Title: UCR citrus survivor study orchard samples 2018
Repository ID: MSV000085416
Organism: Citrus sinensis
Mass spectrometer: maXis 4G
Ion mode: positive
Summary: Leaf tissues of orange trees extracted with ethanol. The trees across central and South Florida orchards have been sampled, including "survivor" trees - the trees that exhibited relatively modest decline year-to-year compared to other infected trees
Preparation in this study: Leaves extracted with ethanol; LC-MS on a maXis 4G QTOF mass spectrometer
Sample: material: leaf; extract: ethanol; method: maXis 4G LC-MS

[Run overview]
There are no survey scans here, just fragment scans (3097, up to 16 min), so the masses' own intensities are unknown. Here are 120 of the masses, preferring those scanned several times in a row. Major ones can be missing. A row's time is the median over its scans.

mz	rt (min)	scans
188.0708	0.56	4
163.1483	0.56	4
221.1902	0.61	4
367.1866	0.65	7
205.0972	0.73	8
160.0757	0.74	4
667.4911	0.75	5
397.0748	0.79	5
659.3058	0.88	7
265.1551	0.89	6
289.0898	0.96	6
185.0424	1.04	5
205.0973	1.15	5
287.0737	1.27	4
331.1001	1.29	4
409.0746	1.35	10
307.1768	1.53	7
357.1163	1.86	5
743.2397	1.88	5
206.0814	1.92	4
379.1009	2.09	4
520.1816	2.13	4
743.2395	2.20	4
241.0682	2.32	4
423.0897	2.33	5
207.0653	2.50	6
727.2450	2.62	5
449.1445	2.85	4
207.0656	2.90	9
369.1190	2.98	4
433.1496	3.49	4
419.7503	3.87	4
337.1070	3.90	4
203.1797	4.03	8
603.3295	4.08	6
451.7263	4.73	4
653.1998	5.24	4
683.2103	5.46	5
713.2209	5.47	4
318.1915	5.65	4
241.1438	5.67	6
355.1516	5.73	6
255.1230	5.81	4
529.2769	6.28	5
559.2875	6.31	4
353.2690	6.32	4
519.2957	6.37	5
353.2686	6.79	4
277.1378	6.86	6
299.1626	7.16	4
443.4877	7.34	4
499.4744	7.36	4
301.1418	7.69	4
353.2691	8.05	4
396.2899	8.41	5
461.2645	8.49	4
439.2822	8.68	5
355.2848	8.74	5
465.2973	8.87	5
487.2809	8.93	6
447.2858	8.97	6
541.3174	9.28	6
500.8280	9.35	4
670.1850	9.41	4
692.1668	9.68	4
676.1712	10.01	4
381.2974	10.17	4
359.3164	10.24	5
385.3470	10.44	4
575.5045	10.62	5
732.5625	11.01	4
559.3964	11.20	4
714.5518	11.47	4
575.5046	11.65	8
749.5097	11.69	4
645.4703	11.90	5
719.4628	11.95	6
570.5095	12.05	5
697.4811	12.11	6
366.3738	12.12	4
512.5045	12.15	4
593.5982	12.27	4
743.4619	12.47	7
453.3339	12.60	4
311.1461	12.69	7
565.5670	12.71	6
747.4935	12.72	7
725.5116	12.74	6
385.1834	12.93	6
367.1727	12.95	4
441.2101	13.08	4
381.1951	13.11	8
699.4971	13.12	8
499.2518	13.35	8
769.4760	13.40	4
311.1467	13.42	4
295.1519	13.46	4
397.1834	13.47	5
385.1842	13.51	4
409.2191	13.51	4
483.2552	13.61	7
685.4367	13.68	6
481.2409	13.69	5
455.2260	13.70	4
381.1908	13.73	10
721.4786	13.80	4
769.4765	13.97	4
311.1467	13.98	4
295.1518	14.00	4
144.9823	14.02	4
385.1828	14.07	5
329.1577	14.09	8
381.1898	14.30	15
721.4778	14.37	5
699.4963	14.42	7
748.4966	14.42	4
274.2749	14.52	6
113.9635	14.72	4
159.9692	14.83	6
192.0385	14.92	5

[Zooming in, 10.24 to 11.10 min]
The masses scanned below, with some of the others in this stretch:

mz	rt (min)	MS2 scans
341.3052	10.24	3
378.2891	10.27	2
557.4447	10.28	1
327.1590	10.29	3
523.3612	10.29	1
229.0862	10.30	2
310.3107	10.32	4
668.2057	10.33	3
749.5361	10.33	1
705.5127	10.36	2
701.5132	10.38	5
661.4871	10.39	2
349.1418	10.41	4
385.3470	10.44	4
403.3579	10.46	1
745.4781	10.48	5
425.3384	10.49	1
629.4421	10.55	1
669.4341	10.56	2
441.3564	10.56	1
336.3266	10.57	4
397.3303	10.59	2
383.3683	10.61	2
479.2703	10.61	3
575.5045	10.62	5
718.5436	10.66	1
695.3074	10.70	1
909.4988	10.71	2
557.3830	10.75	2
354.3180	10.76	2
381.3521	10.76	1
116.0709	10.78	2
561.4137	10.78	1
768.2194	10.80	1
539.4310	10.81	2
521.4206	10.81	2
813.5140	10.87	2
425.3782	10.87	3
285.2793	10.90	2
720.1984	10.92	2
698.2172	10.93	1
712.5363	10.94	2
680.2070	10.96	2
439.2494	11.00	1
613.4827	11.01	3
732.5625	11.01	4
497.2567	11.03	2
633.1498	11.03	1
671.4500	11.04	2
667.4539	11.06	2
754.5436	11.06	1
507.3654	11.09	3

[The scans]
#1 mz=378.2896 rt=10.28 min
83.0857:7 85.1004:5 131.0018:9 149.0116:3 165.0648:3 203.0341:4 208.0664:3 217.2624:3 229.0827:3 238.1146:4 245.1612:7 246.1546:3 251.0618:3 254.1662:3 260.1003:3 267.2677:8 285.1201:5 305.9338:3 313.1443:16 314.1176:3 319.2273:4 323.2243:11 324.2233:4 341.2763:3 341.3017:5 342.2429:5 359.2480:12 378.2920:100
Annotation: Fragments with one fitting formula: 85.1004 C6H13+, 83.0857 C6H11+.

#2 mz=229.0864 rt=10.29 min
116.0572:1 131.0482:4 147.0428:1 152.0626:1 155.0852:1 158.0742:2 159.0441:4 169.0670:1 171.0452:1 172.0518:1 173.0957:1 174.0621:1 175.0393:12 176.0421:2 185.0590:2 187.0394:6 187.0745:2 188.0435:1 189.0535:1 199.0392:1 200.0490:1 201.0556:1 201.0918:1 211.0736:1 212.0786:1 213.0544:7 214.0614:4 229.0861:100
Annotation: Ion formula C14H13O3+; adduct and structure open. Confidence 1.00.
Fragment ions: m/z 229.0861 C14H13O3+ (precursor) | m/z 213.0544 C13H9O3+ (CH4 lost) | m/z 201.0918 C13H13O2+ (CO lost) | m/z 199.0392 C12H7O3+ (C2H6 lost) | m/z 187.0745 C12H11O2+ (C2H2O lost) | m/z 187.0394 C11H7O3+ (C3H6 lost) | m/z 185.0590 C12H9O2+ (C2H4O lost) | m/z 175.0393 C10H7O3+ (C4H6 lost) | m/z 173.0957 C12H13O+ (C2O2 lost) | m/z 159.0441 C10H7O2+ (C4H6O lost) | m/z 155.0852 C12H11+ (C2H2O3 lost) | m/z 131.0482 C9H7O+ (C5H6O2 lost)

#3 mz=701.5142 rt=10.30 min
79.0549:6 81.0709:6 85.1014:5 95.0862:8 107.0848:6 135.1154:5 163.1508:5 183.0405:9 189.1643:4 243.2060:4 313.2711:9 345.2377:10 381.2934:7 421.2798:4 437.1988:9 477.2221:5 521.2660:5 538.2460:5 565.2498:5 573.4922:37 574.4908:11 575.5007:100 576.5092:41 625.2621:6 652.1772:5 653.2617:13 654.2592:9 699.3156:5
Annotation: Tentatively 1-palmitoyl-2-linoleoyl-glycero-3-phosphoethanol, CCCCCC=CCC=CCCCCCCCC(=O)OC(COC(=O)CCCCCCCCCCCCCCC)COP(=O)(O)OCC or a related isomer (C39H73O8P, [M+H]+). This scan alone may not settle the call. Confidence 0.67.
Fragment ions: m/z 576.5092 C37H68O4+• | m/z 575.5007 C37H67O4+ | m/z 189.1643 C14H21+ | m/z 107.0848 C8H11+ | m/z 95.0862 C7H11+ | m/z 85.1014 C6H13+ | m/z 79.0549 C6H7+
Possible structures for C39H73O8P [M+H]+ (probability): 1-palmitoyl-2-linoleoyl-glycero-3-phosphoethanol, CCCCCC=CCC=CCCCCCCCC(=O)OC(COC(=O)CCCCCCCCCCCCCCC)COP(=O)(O)OCC 0.17 | CCCCCCCC=CCCCCCCCC(=O)OCC(COP(=O)(O)OCC)OC(=O)CCCCCCCC=CCCCCCCC 0.07 | CCCCCC=CCC=CCCCCCCCC(=O)OCC(COP(=O)(O)OCC)OC(=O)CCCCCCCCCCCCCCC 0.04 | CCCCC=CCC=CCCCCCCCC(=O)OC(COC(=O)CCCCCCCCCCCCCCCC)COP(=O)(O)OCC 0.03 | CCCCCC=CCCCCCCCC(=O)OCC(COP(=O)(O)OCC)OC(=O)CCCCCCCC=CCCCCCCCCC 0.03 | not listed 0.66

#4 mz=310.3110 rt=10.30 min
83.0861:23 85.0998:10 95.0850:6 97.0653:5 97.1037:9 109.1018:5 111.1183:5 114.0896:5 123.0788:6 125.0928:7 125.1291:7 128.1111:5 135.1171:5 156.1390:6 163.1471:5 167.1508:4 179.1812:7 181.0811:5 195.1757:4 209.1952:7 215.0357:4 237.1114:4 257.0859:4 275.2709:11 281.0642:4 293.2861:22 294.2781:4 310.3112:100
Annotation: Probably FA 20:1 amide, C20H39NO, as [M+H]+.

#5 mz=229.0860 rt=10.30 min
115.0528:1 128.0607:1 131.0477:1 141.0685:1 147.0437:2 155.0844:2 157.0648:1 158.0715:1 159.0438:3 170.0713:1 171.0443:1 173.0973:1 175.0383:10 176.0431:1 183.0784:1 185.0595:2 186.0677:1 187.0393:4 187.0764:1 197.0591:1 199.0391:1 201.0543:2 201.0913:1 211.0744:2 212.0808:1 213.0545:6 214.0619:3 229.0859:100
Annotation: Ion formula C14H13O3+; adduct and structure open. Confidence 1.00.
Fragment ions: m/z 229.0859 C14H13O3+ (precursor) | m/z 214.0619 C13H10O3+• | m/z 213.0545 C13H9O3+ (CH4 lost) | m/z 211.0744 C14H11O2+ (H2O lost) | m/z 201.0913 C13H13O2+ (CO lost) | m/z 201.0543 C12H9O3+ (C2H4 lost) | m/z 199.0391 C12H7O3+ (C2H6 lost) | m/z 197.0591 C13H9O2+ (CH4O lost) | m/z 187.0393 C11H7O3+ (C3H6 lost) | m/z 185.0595 C12H9O2+ (C2H4O lost) | m/z 175.0383 C10H7O3+ (C4H6 lost) | m/z 171.0443 C11H7O2+ (C3H6O lost) | m/z 159.0438 C10H7O2+ (C4H6O lost) | m/z 157.0648 C11H9O+ (C3H4O2 lost) | m/z 147.0437 C9H7O2+ (C5H6O lost)

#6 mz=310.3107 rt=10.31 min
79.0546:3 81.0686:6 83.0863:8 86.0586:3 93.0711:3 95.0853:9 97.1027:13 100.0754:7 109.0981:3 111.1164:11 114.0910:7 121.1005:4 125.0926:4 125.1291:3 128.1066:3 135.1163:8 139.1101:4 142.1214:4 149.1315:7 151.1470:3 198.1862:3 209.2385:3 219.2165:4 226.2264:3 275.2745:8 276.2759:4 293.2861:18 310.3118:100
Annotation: Ion formula C20H40NO+; adduct and structure open.

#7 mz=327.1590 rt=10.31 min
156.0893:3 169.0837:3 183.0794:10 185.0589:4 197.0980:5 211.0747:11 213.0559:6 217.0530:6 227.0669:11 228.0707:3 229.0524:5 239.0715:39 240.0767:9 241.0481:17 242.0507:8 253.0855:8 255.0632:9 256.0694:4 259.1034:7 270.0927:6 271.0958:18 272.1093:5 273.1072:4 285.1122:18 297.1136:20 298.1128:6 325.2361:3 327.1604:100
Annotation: Ion formula C20H23O4+; adduct and structure open. This scan alone may not settle the call.

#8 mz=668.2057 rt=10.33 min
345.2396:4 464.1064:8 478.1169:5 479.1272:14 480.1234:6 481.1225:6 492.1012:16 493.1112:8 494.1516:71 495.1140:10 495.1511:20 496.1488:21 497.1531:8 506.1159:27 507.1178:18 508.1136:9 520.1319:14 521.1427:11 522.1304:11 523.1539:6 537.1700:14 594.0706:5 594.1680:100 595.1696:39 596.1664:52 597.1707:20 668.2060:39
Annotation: Formula candidates: C30H35N3NaO13+ 0.09.

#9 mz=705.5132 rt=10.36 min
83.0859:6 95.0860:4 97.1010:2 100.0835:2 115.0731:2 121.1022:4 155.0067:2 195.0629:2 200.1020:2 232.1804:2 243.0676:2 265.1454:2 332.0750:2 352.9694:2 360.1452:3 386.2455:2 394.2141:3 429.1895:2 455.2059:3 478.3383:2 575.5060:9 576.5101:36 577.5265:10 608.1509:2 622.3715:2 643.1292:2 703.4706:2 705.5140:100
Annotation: Fragments with one fitting formula: 97.1010 C7H13+, 95.0860 C7H11+, 83.0859 C6H11+.

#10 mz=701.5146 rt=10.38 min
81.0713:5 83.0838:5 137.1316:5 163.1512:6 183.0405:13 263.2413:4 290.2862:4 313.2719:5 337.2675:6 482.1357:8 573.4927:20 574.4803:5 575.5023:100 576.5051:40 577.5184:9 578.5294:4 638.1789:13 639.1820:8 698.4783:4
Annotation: Likely formula C39H73O8P ([M+H]+, ion C39H74O8P+). This scan alone may not settle the call. Confidence 0.85.
Fragment ions: m/z 577.5184 C37H69O4+ | m/z 575.5023 C37H67O4+ | m/z 137.1316 C10H17+
Possible structures for C39H73O8P [M+H]+ (probability): 1-palmitoyl-2-linoleoyl-glycero-3-phosphoethanol, CCCCCC=CCC=CCCCCCCCC(=O)OC(COC(=O)CCCCCCCCCCCCCCC)COP(=O)(O)OCC 0.16 | CCCCCC=CCC=CCCCCCCCC(=O)OCC(COP(=O)(O)OCC)OC(=O)CCCCCCCCCCCCCCC 0.04 | CCCCCC=CCCCCCCCC(=O)OCC(COP(=O)(O)OCC)OC(=O)CCCCCCCC=CCCCCCCCCC 0.04 | CCCC=CCCCCCCCC(=O)OCC(COP(=O)(O)OCC)OC(=O)CCCCCCCCCC=CCCCCCCCCC 0.04 | CCCCCCCC=CCCCCCCCC(=O)OCC(COP(=O)(O)OCC)OC(=O)CCCCCCCC=CCCCCCCC 0.03 | not listed 0.69

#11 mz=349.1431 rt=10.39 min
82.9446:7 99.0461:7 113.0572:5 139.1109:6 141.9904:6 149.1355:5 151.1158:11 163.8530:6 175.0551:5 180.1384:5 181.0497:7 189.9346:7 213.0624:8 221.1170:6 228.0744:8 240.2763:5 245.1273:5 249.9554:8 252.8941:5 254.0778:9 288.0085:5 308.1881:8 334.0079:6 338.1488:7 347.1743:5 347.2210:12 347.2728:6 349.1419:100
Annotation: Tentative composition C20H22NaO4+. This scan alone may not settle the call.

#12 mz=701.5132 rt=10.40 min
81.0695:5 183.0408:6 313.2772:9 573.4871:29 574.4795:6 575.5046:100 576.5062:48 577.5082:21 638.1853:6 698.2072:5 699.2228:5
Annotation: Tentatively 1-palmitoyl-2-linoleoyl-glycero-3-phosphoethanol, CCCCCC=CCC=CCCCCCCCC(=O)OC(COC(=O)CCCCCCCCCCCCCCC)COP(=O)(O)OCC or a related isomer (C39H73O8P, [M+H]+). Confidence 0.57.
Fragment ions: m/z 575.5046 C37H67O4+ | m/z 573.4871 C37H65O4+ | m/z 183.0408 C5H12O5P+ | m/z 81.0695 C6H9+

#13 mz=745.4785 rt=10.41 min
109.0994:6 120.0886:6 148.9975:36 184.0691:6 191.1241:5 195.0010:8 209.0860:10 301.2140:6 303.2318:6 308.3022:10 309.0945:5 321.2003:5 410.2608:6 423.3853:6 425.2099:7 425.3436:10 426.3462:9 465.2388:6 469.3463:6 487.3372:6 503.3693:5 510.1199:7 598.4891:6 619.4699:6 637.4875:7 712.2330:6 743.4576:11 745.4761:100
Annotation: Tentative composition C41H71NaO8P+. This ion alone may not settle the call.

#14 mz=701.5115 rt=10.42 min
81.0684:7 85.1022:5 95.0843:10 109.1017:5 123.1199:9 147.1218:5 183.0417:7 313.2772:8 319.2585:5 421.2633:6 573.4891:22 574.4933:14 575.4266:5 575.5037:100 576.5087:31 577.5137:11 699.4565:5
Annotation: Likely formula C39H73O8P ([M+H]+, ion C39H74O8P+). Confidence 0.91.
Fragment ions: m/z 575.5037 C37H67O4+ | m/z 574.4933 C37H66O4+• | m/z 573.4891 C37H65O4+ | m/z 183.0417 C5H12O5P+ | m/z 109.1017 C8H13+
Possible structures for C39H73O8P [M+H]+ (probability): 1-palmitoyl-2-linoleoyl-glycero-3-phosphoethanol, CCCCCC=CCC=CCCCCCCCC(=O)OC(COC(=O)CCCCCCCCCCCCCCC)COP(=O)(O)OCC 0.19 | CCCCCC=CCC=CCCCCCCCC(=O)OCC(COP(=O)(O)OCC)OC(=O)CCCCCCCCCCCCCCC 0.05 | CCCCCC=CCCCCCCCC(=O)OCC(COP(=O)(O)OCC)OC(=O)CCCCCCCC=CCCCCCCCCC 0.05 | CCCC=CCCCCCCCC(=O)OCC(COP(=O)(O)OCC)OC(=O)CCCCCCCCCC=CCCCCCCCCC 0.05 | CCCCCCCC=CCCCCCCCC(=O)OCC(COP(=O)(O)OCC)OC(=O)CCCCCCCC=CCCCCCCC 0.04 | not listed 0.62

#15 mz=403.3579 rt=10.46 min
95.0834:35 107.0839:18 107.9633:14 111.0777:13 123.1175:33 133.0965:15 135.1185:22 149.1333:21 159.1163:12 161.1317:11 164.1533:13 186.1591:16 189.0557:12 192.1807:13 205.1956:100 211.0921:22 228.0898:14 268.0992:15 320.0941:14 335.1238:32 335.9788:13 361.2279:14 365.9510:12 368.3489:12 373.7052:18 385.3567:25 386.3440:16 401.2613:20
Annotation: Fragments with one fitting formula: 161.1317 C12H17+, 159.1163 C12H15+, 133.0965 C5H13N2O2+, 123.1175 C9H15+.

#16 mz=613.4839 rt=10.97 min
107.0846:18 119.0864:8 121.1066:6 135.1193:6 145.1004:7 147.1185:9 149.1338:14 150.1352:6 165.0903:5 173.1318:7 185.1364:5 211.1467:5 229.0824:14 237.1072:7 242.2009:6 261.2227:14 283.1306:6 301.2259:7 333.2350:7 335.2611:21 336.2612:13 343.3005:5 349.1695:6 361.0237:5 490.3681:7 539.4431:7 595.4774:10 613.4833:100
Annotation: Ion formula C39H65O5+; adduct and structure open. This scan alone may not settle the call.

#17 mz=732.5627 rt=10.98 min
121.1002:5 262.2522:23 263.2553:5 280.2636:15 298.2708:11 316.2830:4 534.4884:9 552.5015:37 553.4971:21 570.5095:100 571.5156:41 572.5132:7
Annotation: Likely formula C40H77NO10 ([M+H]+, ion C40H78NO10+). Confidence 0.95. Likely class: Sphingolipids.
Fragment ions: m/z 570.5095 C34H68NO5+ | m/z 553.4971 C38H65O2+ | m/z 534.4884 C34H64NO3+ | m/z 280.2636 C18H34NO+ | m/z 262.2522 C18H32N+ | m/z 121.1002 C9H13+

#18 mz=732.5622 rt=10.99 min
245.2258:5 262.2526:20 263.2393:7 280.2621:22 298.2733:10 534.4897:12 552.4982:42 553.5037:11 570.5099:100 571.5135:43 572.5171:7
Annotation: Likely formula C40H77NO10 ([M+H]+, ion C40H78NO10+). Confidence 0.96. Likely class: Sphingolipids.
Fragment ions: m/z 570.5099 C34H68NO5+ | m/z 552.4982 C34H66NO4+ | m/z 534.4897 C34H64NO3+ | m/z 298.2733 C18H36NO2+ | m/z 262.2526 C18H32N+ | m/z 245.2258 C18H29+

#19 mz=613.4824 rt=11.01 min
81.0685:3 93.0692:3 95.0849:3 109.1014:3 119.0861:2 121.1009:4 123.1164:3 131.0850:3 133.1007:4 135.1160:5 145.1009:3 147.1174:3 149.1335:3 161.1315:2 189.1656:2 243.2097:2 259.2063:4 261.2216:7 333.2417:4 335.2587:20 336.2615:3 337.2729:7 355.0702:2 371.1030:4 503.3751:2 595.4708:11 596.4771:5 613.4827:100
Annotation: Ion formula C39H65O5+; adduct and structure open. Confidence 1.00.
Fragment ions: m/z 613.4827 C39H65O5+ (precursor) | m/z 595.4708 C39H63O4+ (H2O lost) | m/z 503.3751 C31H51O5+ | m/z 337.2729 C21H37O3+ | m/z 335.2587 C21H35O3+ | m/z 333.2417 C21H33O3+ | m/z 261.2216 C18H29O+ | m/z 259.2063 C18H27O+ | m/z 243.2097 C18H27+ | m/z 161.1315 C12H17+ | m/z 147.1174 C11H15+ | m/z 145.1009 C11H13+ | m/z 135.1160 C10H15+ | m/z 133.1007 C10H13+ | m/z 131.0850 C10H11+ | m/z 123.1164 C9H15+ | m/z 121.1009 C9H13+ | m/z 119.0861 C9H11+ | m/z 109.1014 C8H13+ | m/z 95.0849 C7H11+ | m/z 93.0692 C7H9+

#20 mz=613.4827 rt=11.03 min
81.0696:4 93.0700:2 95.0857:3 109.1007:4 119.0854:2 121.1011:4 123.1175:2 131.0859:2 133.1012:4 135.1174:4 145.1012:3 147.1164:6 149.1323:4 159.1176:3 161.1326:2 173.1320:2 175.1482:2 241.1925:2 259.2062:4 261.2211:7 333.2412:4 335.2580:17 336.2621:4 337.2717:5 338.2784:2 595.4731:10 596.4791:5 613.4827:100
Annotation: Likely formula C39H64O5 ([M+H]+, ion C39H65O5+). Confidence 0.94.
Fragment ions: m/z 613.4827 C39H65O5+ (precursor) | m/z 596.4791 C39H64O4+• | m/z 595.4731 C39H63O4+ (H2O lost) | m/z 335.2580 C21H35O3+ | m/z 333.2412 C21H33O3+ | m/z 261.2211 C18H29O+ | m/z 259.2062 C18H27O+ | m/z 175.1482 C13H19+ | m/z 173.1320 C13H17+ | m/z 161.1326 C12H17+ | m/z 159.1176 C12H15+ | m/z 149.1323 C11H17+ | m/z 147.1164 C11H15+ | m/z 145.1012 C11H13+ | m/z 135.1174 C10H15+ | m/z 133.1012 C10H13+ | m/z 131.0859 C10H11+ | m/z 123.1175 C9H15+ | m/z 121.1011 C9H13+ | m/z 119.0854 C9H11+ | m/z 109.1007 C8H13+ | m/z 95.0857 C7H11+ | m/z 93.0700 C7H9+ | m/z 81.0696 C6H9+

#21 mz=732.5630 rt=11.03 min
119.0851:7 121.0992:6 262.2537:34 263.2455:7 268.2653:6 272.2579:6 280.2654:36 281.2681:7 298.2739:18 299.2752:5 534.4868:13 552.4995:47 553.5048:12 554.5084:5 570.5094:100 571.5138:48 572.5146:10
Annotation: Likely formula C40H77NO10 ([M+H]+, ion C40H78NO10+). Confidence 0.97.
Fragment ions: m/z 570.5094 C34H68NO5+ | m/z 552.4995 C34H66NO4+ | m/z 534.4868 C34H64NO3+ | m/z 298.2739 C18H36NO2+ | m/z 272.2579 C16H34NO2+ | m/z 262.2537 C18H32N+ | m/z 119.0851 C9H11+

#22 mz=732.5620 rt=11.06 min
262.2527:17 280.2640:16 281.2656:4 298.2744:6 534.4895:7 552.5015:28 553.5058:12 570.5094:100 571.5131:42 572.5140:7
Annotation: Likely formula C40H77NO10 ([M+H]+, ion C40H78NO10+). Confidence 0.99.
Fragment ions: m/z 570.5094 C34H68NO5+ | m/z 534.4895 C34H64NO3+ | m/z 298.2744 C18H36NO2+ | m/z 280.2640 C18H34NO+ | m/z 262.2527 C18H32N+

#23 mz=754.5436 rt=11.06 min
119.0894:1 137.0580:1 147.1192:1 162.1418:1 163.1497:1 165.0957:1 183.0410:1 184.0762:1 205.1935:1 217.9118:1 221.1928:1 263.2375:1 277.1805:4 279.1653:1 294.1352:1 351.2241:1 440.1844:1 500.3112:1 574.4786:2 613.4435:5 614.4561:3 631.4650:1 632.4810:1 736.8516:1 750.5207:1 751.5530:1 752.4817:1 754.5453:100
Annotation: Comes out with scan 17, and together they fit one molecule, C40H77NO10, as [M+H]+ there and [M+Na]+ here. Tentatively the lipid HexCer 34:1;O4 (C40H77NO10, [M+Na]+). This scan alone may not settle the call. Confidence 0.68.
Fragment ions: m/z 754.5453 C40H77NNaO10+ (precursor) | m/z 614.4561 C38H62O6+• | m/z 613.4435 C38H61O6+ | m/z 574.4786 C34H65NNaO4+ | m/z 277.1805 C17H25O3+ | m/z 263.2375 C18H31O+ | m/z 184.0762 C12H10NO+ | m/z 137.0580 C6H10NaO2+

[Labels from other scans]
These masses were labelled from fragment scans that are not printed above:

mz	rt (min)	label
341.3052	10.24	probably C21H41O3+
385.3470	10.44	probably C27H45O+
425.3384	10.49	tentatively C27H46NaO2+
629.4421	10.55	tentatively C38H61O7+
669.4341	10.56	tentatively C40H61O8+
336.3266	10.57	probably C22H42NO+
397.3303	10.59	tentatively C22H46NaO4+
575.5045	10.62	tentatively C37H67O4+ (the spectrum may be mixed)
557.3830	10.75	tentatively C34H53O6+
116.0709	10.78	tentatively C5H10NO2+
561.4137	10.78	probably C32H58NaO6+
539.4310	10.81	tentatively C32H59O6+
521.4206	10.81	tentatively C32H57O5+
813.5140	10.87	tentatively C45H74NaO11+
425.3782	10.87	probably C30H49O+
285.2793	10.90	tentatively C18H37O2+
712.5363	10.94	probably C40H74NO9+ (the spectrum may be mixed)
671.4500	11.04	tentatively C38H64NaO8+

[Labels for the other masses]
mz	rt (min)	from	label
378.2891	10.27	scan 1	unknown
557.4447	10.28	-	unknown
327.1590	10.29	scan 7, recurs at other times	probably C20H23O4+ (perhaps background, or a peak's tail)
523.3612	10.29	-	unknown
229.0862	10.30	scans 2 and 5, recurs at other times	C14H13O3+ (perhaps background, or a peak's tail)
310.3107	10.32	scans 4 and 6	likely FA 20:1 amide, C20H39NO [M+H]+
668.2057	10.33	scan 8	unknown
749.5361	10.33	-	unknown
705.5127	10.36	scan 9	unknown
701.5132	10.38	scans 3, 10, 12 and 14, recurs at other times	tentatively 1-palmitoyl-2-linoleoyl-glycero-3-phosphoethanol or an isomer, C39H73O8P [M+H]+ (perhaps background, or a peak's tail)
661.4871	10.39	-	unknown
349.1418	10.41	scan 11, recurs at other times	tentatively C20H22NaO4+ (perhaps background, or a peak's tail)
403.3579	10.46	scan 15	unknown
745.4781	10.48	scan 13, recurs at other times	tentatively C41H71NaO8P+ (perhaps background, or a peak's tail)
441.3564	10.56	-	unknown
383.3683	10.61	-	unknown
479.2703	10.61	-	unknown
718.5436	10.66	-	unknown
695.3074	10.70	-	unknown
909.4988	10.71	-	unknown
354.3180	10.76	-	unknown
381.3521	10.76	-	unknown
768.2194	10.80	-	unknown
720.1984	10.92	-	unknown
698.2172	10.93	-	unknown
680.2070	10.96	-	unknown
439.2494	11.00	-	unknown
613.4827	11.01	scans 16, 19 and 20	probably C39H64O5 [M+H]+
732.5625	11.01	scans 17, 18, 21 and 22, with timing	probably [M+H]+ of the molecule that gives 754.5436 (tentatively HexCer 34:1;O4)
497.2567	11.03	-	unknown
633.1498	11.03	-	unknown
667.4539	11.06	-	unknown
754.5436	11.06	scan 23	tentatively HexCer 34:1;O4, C40H77NO10 [M+Na]+
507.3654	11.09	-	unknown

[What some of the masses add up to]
- At 11.06 min, 2 masses probably come from one molecule, tentatively HexCer 34:1;O4 (C40H77NO10): 754.5436 [M+Na]+ and 732.5625 [M+H]+.